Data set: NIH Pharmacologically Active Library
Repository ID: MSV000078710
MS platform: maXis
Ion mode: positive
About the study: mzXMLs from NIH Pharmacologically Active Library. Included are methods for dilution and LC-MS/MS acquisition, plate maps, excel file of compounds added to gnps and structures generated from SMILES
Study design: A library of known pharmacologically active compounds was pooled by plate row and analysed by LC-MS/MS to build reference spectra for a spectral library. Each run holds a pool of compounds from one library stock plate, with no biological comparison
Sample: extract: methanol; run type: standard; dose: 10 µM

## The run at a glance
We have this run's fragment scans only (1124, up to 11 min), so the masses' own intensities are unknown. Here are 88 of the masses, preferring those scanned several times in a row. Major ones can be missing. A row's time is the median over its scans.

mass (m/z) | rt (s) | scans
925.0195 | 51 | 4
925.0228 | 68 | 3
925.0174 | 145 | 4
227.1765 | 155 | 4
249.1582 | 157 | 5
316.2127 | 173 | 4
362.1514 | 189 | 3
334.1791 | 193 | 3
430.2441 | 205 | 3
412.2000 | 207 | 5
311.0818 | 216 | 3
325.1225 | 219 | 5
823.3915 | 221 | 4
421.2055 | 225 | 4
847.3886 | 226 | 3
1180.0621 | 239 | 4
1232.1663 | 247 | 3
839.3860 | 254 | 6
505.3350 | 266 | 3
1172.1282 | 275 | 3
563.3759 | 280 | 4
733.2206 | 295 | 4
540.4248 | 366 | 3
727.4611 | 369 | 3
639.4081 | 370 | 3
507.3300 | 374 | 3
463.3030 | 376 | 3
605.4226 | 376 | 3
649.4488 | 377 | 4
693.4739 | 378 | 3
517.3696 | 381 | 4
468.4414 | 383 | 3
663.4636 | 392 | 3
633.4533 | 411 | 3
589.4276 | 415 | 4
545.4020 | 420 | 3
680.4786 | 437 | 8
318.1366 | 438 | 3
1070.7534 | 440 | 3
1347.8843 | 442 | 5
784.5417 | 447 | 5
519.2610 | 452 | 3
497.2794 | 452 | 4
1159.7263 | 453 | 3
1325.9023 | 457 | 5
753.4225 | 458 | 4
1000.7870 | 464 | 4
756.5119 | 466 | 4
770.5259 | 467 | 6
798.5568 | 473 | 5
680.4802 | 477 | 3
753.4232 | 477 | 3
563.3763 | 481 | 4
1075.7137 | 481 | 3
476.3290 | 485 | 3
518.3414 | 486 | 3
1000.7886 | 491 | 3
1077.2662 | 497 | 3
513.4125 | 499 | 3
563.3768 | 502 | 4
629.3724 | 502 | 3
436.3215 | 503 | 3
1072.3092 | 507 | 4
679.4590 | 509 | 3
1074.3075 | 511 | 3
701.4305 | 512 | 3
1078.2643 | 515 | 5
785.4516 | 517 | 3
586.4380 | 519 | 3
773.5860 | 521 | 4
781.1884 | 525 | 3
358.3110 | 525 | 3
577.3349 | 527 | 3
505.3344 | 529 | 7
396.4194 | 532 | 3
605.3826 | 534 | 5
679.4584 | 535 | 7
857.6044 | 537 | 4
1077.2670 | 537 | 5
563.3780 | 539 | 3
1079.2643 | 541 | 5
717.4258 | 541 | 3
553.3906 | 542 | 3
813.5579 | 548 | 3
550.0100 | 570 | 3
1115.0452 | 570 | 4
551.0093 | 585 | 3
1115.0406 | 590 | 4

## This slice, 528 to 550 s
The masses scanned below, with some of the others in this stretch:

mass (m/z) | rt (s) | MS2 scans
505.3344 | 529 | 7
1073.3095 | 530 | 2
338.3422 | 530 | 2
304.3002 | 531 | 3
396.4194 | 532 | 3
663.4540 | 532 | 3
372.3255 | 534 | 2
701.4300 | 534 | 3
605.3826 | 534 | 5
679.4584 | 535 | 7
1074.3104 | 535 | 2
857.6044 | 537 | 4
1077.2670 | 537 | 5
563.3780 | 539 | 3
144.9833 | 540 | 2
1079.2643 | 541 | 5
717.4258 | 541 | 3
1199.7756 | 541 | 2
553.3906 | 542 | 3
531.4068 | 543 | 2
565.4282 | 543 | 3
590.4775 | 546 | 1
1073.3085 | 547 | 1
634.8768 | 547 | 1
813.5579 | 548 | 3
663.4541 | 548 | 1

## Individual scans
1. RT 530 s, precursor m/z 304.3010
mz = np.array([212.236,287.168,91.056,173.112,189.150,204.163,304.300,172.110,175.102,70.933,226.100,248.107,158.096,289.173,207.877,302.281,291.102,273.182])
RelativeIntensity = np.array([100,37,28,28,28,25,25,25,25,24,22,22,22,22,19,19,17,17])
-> Ion formula probably C21H38N+. Some main peaks are unassigned, so the spectrum may be mixed.

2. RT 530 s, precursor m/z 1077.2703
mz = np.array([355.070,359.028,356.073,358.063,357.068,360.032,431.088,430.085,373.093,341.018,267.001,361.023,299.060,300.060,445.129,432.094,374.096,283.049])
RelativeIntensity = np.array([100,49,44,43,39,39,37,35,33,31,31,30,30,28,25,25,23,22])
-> Reads as siloxane background ion. A better scan would help confirm this.

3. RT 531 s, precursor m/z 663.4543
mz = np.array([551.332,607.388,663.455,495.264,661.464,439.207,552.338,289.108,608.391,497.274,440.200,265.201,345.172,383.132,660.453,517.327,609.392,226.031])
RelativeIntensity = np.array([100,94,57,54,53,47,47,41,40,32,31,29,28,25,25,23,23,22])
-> [M+H]+ of C42H63O4P; a weak lead is Tris(2,4-di-tert-butylphenyl)phosphate, CC(C)(C)c1ccc(OP(=O)(Oc2ccc(C(C)(C)C)cc2C(C)(C)C)Oc2ccc(C(C)(C)C)cc2C(C)(C)C)c(C(C)(C)C)c1 or something close to it.

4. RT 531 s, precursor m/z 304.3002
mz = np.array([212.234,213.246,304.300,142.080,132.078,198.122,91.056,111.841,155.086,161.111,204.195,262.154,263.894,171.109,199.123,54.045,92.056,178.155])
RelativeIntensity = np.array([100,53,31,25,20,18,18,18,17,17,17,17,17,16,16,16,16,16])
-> [M]+ of C21H38N; a weak lead is Benzododecinium, CCCCCCCCCCCC[N+](C)(C)Cc1ccccc1 or something close to it. Some main peaks are unassigned, so the spectrum may be mixed.

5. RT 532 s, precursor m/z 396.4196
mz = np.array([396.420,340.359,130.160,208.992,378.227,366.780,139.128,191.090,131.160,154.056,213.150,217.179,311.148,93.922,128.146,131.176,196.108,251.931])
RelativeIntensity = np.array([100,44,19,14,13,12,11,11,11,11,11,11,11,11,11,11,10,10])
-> Ion formula probably C26H54NO+.

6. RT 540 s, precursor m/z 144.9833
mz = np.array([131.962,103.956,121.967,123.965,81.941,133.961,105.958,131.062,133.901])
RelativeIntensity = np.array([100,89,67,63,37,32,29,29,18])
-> Reads as inorganic or metal-containing ion.

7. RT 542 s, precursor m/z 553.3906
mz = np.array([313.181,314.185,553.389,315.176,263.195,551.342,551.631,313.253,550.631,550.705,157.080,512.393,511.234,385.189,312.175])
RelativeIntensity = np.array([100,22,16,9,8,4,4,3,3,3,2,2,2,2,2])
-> Ion formula probably C30H58NaO5S+.
Possible structures for C30H58O5S [M+Na]+ (probability):
- Didodecyl 3,3'-sulphinylbispropionate, CCCCCCCCCCCCOC(=O)CC[S+]([O-])CCC(=O)OCCCCCCCCCCCC (0.37)
- not listed (0.63)
Annotated peaks:
- 553.389 C30H58NaO5S+ precursor
- 263.195 C15H28NaO2+

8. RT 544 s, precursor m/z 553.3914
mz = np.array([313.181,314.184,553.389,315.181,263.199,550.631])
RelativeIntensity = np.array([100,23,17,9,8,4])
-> Ion formula probably C30H58NaO5S+.
Possible structures for C30H58O5S [M+Na]+ (probability):
- Didodecyl 3,3'-sulphinylbispropionate, CCCCCCCCCCCCOC(=O)CC[S+]([O-])CCC(=O)OCCCCCCCCCCCC (0.37)
- not listed (0.63)

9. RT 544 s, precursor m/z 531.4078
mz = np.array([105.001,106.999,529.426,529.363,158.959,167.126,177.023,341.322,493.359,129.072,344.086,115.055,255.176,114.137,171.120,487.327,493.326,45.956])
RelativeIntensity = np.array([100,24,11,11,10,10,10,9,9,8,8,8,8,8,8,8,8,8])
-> Ion formula probably C30H59O5S+.
Possible structures for C30H58O5S [M+H]+ (probability):
- Didodecyl 3,3'-sulphinylbispropionate, CCCCCCCCCCCCOC(=O)CC[S+]([O-])CCC(=O)OCCCCCCCCCCCC (0.48)
- not listed (0.52)
Annotated peaks:
- 341.322 C22H45S+ (C8H14O5 lost)
- 177.023 C6H9O4S+
- 171.120 C10H19S+
- 129.072 C7H13S+
- 115.055 C9H7+
- 105.001 C3H5O2S+

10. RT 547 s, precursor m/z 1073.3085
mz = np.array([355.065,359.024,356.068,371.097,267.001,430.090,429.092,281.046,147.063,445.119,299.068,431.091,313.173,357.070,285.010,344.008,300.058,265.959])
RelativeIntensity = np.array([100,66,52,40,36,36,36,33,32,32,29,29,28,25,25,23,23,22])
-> Reads as siloxane background ion. A better scan would help confirm this.

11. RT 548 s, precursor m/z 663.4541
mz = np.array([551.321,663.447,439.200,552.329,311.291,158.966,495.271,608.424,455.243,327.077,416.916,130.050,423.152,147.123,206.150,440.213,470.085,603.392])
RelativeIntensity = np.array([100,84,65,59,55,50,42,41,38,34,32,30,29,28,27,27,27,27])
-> Composition C42H64O4P+; not identified further. A better scan would help confirm this.

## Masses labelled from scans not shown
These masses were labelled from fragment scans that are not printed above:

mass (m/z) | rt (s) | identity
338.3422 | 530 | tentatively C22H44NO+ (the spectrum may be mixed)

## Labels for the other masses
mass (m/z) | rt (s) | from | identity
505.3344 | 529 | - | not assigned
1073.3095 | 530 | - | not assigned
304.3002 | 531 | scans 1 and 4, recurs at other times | tentatively Benzododecinium or an isomer, C21H38N [M]+ (the spectrum may be mixed), usually a lab contaminant (perhaps background, or a peak's tail)
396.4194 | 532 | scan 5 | tentatively C26H54NO+
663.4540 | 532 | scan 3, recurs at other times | tentatively Tris(2,4-di-tert-butylphenyl)phosphate or an isomer, C42H63O4P [M+H]+, usually a lab contaminant (perhaps background, or a peak's tail)
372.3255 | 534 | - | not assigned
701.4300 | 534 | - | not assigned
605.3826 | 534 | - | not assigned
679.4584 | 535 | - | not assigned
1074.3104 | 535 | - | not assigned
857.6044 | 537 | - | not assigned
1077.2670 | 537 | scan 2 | probably a siloxane background ion
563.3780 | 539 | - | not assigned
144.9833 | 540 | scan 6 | probably an inorganic or metal-containing ion
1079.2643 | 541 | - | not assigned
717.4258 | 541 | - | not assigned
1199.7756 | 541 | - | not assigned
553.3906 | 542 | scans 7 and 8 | tentatively C30H58NaO5S+
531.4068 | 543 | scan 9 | tentatively C30H59O5S+
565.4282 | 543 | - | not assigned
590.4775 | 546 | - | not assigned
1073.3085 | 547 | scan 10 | probably a siloxane background ion
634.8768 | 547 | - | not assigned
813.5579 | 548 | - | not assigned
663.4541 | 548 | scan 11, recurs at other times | probably C42H64O4P+ (perhaps background, or a peak's tail)